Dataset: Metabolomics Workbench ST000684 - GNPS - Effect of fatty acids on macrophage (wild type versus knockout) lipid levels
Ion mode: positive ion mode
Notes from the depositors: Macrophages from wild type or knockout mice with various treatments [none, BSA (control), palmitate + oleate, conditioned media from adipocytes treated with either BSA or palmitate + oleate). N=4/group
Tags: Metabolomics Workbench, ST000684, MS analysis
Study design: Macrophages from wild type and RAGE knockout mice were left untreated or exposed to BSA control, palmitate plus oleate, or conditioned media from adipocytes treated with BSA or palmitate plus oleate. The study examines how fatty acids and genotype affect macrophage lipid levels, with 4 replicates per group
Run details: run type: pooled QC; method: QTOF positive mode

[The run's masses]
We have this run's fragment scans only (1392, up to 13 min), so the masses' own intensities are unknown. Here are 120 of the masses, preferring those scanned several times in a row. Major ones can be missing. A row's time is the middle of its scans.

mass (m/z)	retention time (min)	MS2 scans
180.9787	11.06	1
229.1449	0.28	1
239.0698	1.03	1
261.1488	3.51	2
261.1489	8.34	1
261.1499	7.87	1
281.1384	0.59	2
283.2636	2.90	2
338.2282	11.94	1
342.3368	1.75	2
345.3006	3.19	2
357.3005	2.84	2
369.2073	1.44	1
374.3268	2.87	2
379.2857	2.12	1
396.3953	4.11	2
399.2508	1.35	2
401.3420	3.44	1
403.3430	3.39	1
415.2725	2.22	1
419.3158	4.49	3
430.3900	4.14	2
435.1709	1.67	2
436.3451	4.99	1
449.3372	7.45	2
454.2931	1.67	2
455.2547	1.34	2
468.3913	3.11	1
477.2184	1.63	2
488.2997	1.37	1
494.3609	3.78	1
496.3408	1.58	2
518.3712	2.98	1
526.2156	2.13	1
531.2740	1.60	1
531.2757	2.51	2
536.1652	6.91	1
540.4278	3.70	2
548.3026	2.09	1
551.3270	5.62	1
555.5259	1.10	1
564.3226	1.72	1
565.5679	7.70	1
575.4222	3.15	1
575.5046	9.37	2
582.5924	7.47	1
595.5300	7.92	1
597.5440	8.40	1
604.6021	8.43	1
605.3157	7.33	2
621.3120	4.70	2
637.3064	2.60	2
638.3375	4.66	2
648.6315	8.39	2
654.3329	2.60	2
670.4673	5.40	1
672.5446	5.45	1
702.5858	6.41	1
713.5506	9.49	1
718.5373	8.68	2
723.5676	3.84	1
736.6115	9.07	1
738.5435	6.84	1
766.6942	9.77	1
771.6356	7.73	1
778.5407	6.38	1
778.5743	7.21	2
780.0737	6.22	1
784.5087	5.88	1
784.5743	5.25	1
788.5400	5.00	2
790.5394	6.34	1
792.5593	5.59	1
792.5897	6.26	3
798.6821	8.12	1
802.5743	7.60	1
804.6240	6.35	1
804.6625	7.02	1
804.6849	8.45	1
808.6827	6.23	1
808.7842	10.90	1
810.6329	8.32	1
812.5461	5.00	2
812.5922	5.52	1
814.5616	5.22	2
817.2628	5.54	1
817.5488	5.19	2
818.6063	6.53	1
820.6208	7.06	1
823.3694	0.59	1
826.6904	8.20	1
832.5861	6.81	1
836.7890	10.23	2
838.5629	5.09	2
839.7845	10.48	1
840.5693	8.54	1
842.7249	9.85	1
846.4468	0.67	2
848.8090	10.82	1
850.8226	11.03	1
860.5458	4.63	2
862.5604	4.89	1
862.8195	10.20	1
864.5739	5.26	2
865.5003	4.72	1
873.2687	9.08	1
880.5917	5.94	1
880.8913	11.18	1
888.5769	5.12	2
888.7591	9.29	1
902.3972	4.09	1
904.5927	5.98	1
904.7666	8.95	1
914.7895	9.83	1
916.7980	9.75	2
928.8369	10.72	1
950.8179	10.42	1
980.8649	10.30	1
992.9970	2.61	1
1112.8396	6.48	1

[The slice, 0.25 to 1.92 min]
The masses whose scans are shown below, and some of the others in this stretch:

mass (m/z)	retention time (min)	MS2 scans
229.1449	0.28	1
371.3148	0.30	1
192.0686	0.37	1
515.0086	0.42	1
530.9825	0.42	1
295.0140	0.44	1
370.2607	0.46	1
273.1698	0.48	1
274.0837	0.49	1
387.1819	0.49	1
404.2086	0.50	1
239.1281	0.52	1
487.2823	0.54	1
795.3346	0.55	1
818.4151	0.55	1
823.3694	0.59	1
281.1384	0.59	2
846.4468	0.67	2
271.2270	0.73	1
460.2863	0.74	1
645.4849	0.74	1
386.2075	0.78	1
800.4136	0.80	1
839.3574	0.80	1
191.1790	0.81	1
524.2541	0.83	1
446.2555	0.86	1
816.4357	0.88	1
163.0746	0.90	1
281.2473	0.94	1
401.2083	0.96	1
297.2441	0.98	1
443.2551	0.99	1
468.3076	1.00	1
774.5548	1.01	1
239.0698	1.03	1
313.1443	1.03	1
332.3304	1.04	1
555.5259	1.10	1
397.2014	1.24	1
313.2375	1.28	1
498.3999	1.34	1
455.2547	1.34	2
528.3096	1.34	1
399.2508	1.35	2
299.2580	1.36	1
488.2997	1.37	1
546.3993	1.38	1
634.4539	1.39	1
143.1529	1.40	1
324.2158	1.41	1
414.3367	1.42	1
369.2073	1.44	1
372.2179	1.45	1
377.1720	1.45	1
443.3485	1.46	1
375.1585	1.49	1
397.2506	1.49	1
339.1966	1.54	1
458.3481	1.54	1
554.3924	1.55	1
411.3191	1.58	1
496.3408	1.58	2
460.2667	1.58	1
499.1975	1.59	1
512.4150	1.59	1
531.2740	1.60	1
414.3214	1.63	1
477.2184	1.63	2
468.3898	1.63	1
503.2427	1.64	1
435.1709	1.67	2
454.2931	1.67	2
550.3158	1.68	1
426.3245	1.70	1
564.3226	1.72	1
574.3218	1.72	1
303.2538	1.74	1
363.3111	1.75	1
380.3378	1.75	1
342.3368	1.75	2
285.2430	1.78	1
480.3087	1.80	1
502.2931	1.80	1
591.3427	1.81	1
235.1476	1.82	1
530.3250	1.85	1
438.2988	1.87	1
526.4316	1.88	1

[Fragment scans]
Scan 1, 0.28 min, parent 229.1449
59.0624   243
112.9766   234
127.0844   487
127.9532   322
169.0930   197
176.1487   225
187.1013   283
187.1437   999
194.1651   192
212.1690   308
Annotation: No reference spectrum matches. Formula: undetermined.

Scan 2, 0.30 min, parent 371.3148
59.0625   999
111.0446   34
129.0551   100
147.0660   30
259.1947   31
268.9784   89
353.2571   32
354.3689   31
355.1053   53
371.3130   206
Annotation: Tentative composition C22H43O4+. This spectrum alone may not be enough to confirm it.

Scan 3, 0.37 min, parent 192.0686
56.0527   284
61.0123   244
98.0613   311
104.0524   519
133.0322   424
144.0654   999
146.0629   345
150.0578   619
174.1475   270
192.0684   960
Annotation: Tentatively N-acetyl-dl-methionine, CSCCC(NC(C)=O)C(=O)O (C7H13NO3S, [M+H]+). This spectrum alone may not be enough to confirm it. (p = 0.58).
Candidates for C7H13NO3S [M+H]+, with the chance of each:
- N-acetyl-dl-methionine, CSCCC(NC(C)=O)C(=O)O 0.58
- none of these 0.42
Annotated peaks:
- 104.0524 C4H10NS+
- 133.0322 C5H9O2S+
- 144.0654 C6H10NO3+
- 146.0629 C6H12NOS+
- 150.0578 C5H12NO2S+
- 192.0684 C7H14NO3S+ (precursor)

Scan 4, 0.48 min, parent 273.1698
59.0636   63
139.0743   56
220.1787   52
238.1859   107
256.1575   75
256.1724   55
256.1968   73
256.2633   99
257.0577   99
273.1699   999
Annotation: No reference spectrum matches. Formula: undetermined.

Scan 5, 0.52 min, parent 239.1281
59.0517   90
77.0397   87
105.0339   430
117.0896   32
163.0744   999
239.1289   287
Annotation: C13H19O4+; most likely C13H18O4 as [M+H]+. No structure assigned. (p = 0.97). Likely class: Benzene and substituted derivatives.
Annotated peaks:
- 105.0339 C7H5O+
- 163.0744 C10H11O2+
- 239.1289 C13H19O4+ (precursor)

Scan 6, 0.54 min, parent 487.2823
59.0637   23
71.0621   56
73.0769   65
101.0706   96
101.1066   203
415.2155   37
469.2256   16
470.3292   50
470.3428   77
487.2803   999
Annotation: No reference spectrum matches. Formula: undetermined. Fragments with one fitting formula: 101.1066 C5H13N2+, 101.0706 C4H9N2O+, 73.0769 C3H9N2+.

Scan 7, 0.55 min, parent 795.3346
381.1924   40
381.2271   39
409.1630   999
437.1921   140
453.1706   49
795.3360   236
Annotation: The ion is C44H52NaO12+. (p = 0.96).
Annotated peaks:
- 381.1924 C20H29O7+
- 795.3360 C44H52NaO12+ (precursor)

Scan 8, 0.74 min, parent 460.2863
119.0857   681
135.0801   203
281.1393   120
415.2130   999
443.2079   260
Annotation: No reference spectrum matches. Ranked ion formulas (unconfirmed): C30H38NO3+ 0.51. Top candidate: [M+H]+ of C30H37NO3. Under C30H38NO3+: fragments: 135.0801 C9H11O+, 119.0857 C9H11+.

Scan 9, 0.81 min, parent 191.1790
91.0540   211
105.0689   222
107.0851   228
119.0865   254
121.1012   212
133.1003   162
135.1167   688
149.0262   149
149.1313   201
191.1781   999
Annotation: The ion is C14H23+. (p = 1.00).
Annotated peaks:
- 91.0540 C7H7+
- 105.0689 C8H9+
- 107.0851 C8H11+
- 119.0865 C9H11+
- 121.1012 C9H13+
- 133.1003 C10H13+
- 135.1167 C10H15+
- 191.1781 C14H23+ (precursor)

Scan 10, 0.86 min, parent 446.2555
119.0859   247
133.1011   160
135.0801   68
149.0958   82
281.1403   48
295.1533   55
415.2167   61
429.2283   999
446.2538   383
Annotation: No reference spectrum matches. Ranked ion formulas (unconfirmed): C25H36NO6+ 0.64; C22H40NO6S+ 0.11. Top candidate: [M+NH4]+ of C25H32O6. Under C25H36NO6+: assigned ions: 429.2283 C25H33O6+, 295.1533 C16H23O5+, 149.0958 C10H13O+, 135.0801 C9H11O+, 133.1011 C10H13+, 119.0859 C9H11+. Precursor loses NH3 to 429.2283.

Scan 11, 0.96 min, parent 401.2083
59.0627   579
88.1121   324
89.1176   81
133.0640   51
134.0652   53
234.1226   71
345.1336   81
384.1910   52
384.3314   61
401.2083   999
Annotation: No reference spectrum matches. Formula: undetermined. Fragments with one fitting formula: 88.1121 C5H14N+.

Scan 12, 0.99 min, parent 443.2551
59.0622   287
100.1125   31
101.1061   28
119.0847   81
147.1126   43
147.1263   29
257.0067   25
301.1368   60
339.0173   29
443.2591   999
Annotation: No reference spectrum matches. Formula: undetermined. Fragments with one fitting formula: 147.1126 C6H15N2O2+, 119.0847 C9H11+, 100.1125 C6H14N+.

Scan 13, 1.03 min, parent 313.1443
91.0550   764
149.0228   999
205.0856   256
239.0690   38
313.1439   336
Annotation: The ion is C19H21O4+. (p = 1.00). Likely class: Benzene and substituted derivatives.
Annotated peaks:
- 91.0550 C7H7+
- 149.0228 C8H5O3+
- 205.0856 C12H13O3+
- 313.1439 C19H21O4+ (precursor)

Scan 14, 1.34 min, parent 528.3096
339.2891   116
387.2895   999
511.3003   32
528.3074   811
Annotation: LPE 22:5, C27H46NO7P, [M+H]+; lysophosphatidylethanolamine by its class-specific fragments.
Annotated peaks:
- 339.2891 C21H39O3+
- 387.2895 C25H39O3+
- 528.3074 C27H47NO7P+ (precursor)

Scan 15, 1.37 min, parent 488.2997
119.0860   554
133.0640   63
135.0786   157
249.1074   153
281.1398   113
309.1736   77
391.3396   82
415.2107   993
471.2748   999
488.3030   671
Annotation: Tentative composition C28H42NO6+. (p = 0.89).
Annotated peaks:
- 119.0860 C9H11+
- 133.0640 C9H9O+
- 281.1398 C15H21O5+
- 415.2107 C24H31O6+
- 471.2748 C28H39O6+
- 488.3030 C28H42NO6+ (precursor)

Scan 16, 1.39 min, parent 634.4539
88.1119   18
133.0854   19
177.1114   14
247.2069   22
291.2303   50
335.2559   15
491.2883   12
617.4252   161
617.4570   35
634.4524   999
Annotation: Nonoxynol-9, CCCCCCCCCc1ccc(OCCOCCOCCOCCOCCOCCOCCOCCOCCO)cc1 or a close isomer (C33H60O10, [M+NH4]+). (p = 0.96). Likely class: Phenol ethers.
Candidates for C33H60O10 [M+NH4]+, with the chance of each:
- Nonoxynol-9, CCCCCCCCCc1ccc(OCCOCCOCCOCCOCCOCCOCCOCCOCCO)cc1 0.44
- CCC(C)CCC(CC)c1ccc(OCCOCCOCCOCCOCCOCCOCCOCCOCCO)cc1 0.07
- CCC(C)CC(C)(CC)c1ccc(OCCOCCOCCOCCOCCOCCOCCOCCOCCO)cc1 0.06
- CCCCCCC(C)(C)c1ccc(OCCOCCOCCOCCOCCOCCOCCOCCOCCO)cc1 0.04
- none of these 0.39
Annotated peaks:
- 133.0854 C6H13O3+
- 177.1114 C8H17O4+
- 247.2069 C17H27O+
- 291.2303 C19H31O2+
- 335.2559 C21H35O3+
- 617.4252 C33H61O10+
- 634.4524 C33H64NO10+ (precursor)

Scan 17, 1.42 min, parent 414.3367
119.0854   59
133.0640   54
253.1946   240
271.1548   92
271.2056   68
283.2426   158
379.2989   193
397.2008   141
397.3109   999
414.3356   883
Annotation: The ion is C27H44NO2+. (p = 0.97).
Annotated peaks:
- 119.0854 C9H11+
- 133.0640 C9H9O+
- 253.1946 C19H25+
- 271.2056 C19H27O+
- 283.2426 C21H31+
- 379.2989 C27H39O+
- 397.3109 C27H41O2+
- 414.3356 C27H44NO2+ (precursor)

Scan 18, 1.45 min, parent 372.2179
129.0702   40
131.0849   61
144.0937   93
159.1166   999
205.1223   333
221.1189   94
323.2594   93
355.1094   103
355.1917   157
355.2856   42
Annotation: C22H30NO4+; most likely C22H26O4 as [M+NH4]+. No structure assigned. (p = 0.90).
Annotated peaks:
- 129.0702 C10H9+
- 131.0849 C10H11+
- 159.1166 C12H15+
- 205.1223 C13H17O2+
- 355.1917 C22H27O4+

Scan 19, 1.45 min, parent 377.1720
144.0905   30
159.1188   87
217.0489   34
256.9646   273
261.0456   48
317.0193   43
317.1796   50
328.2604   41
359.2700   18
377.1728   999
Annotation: Appears at about the same time as scan 18, and together they fit one molecule, C22H26O4, as [M+NH4]+ there and [M+Na]+ here. That would make the ion C22H26NaO4+.

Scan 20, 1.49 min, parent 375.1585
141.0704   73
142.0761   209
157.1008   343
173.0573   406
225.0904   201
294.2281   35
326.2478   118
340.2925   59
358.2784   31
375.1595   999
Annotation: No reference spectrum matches. Formula: undetermined. Fragments with one fitting formula: 157.1008 C12H13+, 141.0704 C11H9+.

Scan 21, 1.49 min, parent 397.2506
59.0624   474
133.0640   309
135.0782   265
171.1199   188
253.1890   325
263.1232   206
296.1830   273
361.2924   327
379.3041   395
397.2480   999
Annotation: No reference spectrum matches. Formula: undetermined.

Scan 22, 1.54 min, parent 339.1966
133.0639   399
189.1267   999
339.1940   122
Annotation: The ion is C22H27O3+. (p = 0.99).
Annotated peaks:
- 133.0639 C9H9O+
- 189.1267 C13H17O+
- 339.1940 C22H27O3+ (precursor)

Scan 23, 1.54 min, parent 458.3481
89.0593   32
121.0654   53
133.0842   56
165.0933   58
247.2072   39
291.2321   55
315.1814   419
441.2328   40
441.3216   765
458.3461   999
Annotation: C25H48NO6+; most likely C25H44O6 as [M+NH4]+. No structure assigned. (p = 0.98). Likely class: Benzene and substituted derivatives.
Candidates for C25H44O6 [M+NH4]+, with the chance of each:
- CCCCCCC(C)(C)c1ccc(OCCOCCOCCOCCOCCO)cc1 0.50
- CCCCCCCCCc1ccc(OCCOCCOCCOCCOCCO)cc1 0.06
- CCC(C)CCC(CC)c1ccc(OCCOCCOCCOCCOCCO)cc1 0.04
- CCCCCC(C)(CC)c1ccc(OCCOCCOCCOCCOCCO)cc1 0.04
- none of these 0.36
Annotated peaks:
- 121.0654 C8H9O+
- 315.1814 C16H27O6+
- 441.3216 C25H45O6+
- 458.3461 C25H48NO6+ (precursor)

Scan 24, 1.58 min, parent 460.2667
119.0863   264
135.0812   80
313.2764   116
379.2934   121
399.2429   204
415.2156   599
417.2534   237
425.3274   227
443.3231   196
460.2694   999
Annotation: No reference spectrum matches. Formula: undetermined. Fragments with one fitting formula: 135.0812 C9H11O+, 119.0863 C9H11+.

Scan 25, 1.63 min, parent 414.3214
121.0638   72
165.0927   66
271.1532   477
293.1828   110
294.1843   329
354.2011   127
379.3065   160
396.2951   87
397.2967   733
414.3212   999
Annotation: The ion is C23H44NO5+. (p = 0.98).
Annotated peaks:
- 121.0638 C8H9O+
- 271.1532 C14H23O5+
- 379.3065 C23H41NO3+•
- 397.2967 C23H41O5+
- 414.3212 C23H44NO5+ (precursor)

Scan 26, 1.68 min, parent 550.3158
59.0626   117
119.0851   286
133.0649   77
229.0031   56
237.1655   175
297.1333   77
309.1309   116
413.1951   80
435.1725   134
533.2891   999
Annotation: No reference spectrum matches. Formula: undetermined. Precursor loses NH3 to 533.2891. Fragments with one fitting formula: 119.0851 C9H11+.

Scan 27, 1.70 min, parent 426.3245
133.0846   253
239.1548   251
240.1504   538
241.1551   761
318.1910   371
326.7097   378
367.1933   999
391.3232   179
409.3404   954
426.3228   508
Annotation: Tentative composition C24H44NO5+. This spectrum alone may not be enough to confirm it. Much of the strong signal is not assigned to this ion.

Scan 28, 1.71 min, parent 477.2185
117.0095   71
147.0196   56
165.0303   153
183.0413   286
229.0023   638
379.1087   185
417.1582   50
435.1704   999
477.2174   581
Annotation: Tentative composition C22H39O7P2+. (p = 0.74). Likely class: Benzene and substituted derivatives.
Annotated peaks:
- 147.0196 C5H8O3P+
- 165.0303 C5H10O4P+
- 229.0023 C5H11O6P2+
- 379.1087 C15H25O7P2+
- 417.1582 C19H31O6P2+
- 435.1704 C19H33O7P2+
- 477.2174 C22H39O7P2+ (precursor)

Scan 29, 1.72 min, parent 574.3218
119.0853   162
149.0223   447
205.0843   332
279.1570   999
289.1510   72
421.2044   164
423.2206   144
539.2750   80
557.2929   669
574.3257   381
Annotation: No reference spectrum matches. Formula: undetermined. Precursor loses NH3 to 557.2929. Fragments with one fitting formula: 119.0853 C9H11+.

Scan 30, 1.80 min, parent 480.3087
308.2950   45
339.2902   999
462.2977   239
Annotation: Lipid: LPE 18:1 (C23H46NO7P, [M+H]+). Double-bond position and branching are not determined.
Annotated peaks:
- 308.2950 C20H38NO+
- 339.2902 C21H39O3+
- 462.2977 C23H45NO6P+

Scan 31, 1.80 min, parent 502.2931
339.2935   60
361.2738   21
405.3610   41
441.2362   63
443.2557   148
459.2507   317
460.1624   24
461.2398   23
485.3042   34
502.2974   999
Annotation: Appears at about the same time as scan 30, and the two masses fit one molecule, C23H46NO7P, as [M+H]+ there and [M+Na]+ here. From this scan alone: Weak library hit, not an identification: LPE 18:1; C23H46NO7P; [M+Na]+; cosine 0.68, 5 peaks. Formula: undetermined.

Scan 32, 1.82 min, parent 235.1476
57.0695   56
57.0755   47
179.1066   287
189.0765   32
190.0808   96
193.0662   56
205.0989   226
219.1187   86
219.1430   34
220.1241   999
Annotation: Tentative composition C18H19+. May be an in-source fragment. (p = 0.75).
Annotated peaks:
- 57.0695 C4H9+
- 220.1241 C17H16+•

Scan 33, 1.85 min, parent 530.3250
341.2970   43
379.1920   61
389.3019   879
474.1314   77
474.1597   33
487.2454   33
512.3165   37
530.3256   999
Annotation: Fragments are those of a lysophosphatidylethanolamine. Mass fits LPE 22:4, C27H48NO7P, as [M+H]+.
Annotated peaks:
- 512.3165 C27H47NO6P+
- 530.3256 C27H49NO7P+ (precursor)

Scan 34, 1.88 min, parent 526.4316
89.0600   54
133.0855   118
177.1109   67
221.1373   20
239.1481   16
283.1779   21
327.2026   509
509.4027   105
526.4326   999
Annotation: C27H60NO8+; most likely C27H56O8 as [M+NH4]+. No structure assigned. (p = 0.92). Likely class: Organooxygen compounds.
Annotated peaks:
- 327.2026 C14H31O8+
- 509.4027 C27H57O8+
- 526.4326 C27H60NO8+ (precursor)

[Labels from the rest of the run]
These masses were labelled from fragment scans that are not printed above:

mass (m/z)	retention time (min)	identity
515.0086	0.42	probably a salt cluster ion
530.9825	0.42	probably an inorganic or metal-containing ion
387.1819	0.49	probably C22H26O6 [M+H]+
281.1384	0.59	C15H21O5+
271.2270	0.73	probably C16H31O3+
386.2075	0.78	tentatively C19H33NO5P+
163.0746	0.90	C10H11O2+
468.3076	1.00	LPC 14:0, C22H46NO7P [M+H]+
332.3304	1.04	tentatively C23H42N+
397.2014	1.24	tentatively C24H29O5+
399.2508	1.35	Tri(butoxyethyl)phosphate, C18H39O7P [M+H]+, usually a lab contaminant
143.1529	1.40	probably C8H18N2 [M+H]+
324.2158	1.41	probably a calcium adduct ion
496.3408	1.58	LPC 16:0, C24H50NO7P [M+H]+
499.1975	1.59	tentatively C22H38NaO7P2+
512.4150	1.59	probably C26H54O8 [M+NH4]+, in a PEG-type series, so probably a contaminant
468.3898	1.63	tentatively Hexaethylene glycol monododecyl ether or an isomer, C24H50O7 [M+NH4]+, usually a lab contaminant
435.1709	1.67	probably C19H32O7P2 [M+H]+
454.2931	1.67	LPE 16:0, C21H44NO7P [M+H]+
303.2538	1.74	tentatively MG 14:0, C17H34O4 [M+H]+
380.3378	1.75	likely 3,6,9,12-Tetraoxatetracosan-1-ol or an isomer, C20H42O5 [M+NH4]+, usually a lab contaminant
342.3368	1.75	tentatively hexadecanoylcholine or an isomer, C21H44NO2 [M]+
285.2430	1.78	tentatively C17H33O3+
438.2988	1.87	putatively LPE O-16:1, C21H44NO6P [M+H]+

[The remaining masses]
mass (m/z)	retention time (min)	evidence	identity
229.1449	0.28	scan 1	not assigned
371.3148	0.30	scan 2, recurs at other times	tentatively C22H43O4+ (perhaps background, or a peak's tail)
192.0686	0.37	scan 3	tentatively N-acetyl-dl-methionine, C7H13NO3S [M+H]+
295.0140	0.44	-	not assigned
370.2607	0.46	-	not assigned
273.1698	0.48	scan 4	not assigned
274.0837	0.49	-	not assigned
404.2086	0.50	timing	probably [M+NH4]+ of the molecule that gives 387.1819 (C22H26O6)
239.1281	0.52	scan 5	probably C13H18O4 [M+H]+
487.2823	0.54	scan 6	not assigned
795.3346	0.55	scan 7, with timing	probably [2M+Na]+ of the molecule that gives 387.1819 (C22H26O6)
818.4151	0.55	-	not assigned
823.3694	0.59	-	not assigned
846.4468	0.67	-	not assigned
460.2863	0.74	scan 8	not assigned
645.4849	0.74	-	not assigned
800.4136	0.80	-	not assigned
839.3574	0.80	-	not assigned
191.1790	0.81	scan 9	C14H23+
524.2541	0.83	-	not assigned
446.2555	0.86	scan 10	not assigned
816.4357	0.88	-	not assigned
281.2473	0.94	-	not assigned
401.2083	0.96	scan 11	not assigned
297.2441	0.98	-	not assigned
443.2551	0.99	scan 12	not assigned
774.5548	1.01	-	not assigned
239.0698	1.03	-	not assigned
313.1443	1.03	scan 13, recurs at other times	C19H21O4+ (perhaps background, or a peak's tail)
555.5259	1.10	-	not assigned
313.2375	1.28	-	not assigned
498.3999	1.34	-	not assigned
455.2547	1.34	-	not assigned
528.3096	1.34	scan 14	LPE 22:5, C27H46NO7P [M+H]+
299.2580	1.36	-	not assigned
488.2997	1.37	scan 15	tentatively C28H42NO6+
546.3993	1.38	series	probably a PEG-type polymer or detergent, in a series 44.026 Da apart in neutral mass
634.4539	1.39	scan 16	Nonoxynol-9 or an isomer, C33H60O10 [M+NH4]+, usually a lab contaminant
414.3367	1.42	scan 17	C27H44NO2+
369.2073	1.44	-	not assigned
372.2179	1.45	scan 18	probably C22H26O4 [M+NH4]+
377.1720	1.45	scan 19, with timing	probably [M+Na]+ of the molecule that gives 372.2179 (C22H26O4)
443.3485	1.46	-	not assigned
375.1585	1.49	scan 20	not assigned
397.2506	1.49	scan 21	not assigned
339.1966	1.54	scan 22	C22H27O3+
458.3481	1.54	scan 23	probably C25H44O6 [M+NH4]+, in a PEG-type series, so probably a contaminant
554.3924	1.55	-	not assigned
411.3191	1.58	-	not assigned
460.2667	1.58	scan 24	not assigned
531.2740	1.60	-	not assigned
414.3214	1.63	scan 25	C23H44NO5+, in a PEG-type series, so probably a contaminant
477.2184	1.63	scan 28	tentatively C22H39O7P2+
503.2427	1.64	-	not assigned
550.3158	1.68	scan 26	not assigned
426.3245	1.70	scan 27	tentatively C24H44NO5+ (the spectrum may be mixed)
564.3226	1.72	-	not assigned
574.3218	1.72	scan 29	not assigned
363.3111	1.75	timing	probably [M+H]+ of the molecule that gives 380.3378 (likely 3,6,9,12-Tetraoxatetracosan-1-ol or an isomer), usually a lab contaminant
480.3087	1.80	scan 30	LPE 18:1, C23H46NO7P [M+H]+
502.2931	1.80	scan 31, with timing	probably [M+Na]+ of the molecule that gives 480.3087 (LPE 18:1)
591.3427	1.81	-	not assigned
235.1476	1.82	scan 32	tentatively C18H19+
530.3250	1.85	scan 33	LPE 22:4, C27H48NO7P [M+H]+
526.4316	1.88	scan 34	probably C27H56O8 [M+NH4]+, in a PEG-type series, so probably a contaminant

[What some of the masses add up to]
- At 0.49 min, 3 masses probably come from one molecule, C22H26O6: 387.1819 [M+H]+, 404.2086 [M+NH4]+ and 795.3346 [2M+Na]+.
- At 1.45 min, 2 masses probably come from one molecule, C22H26O4: 372.2179 [M+NH4]+ and 377.1720 [M+Na]+.
- At 1.75 min, 2 masses probably come from one molecule, likely 3,6,9,12-Tetraoxatetracosan-1-ol or an isomer (C20H42O5), usually a lab contaminant: 380.3378 [M+NH4]+ and 363.3111 [M+H]+.
- At 1.80 min, 2 masses probably come from one molecule, LPE 18:1 (C23H46NO7P): 480.3087 [M+H]+ and 502.2931 [M+Na]+.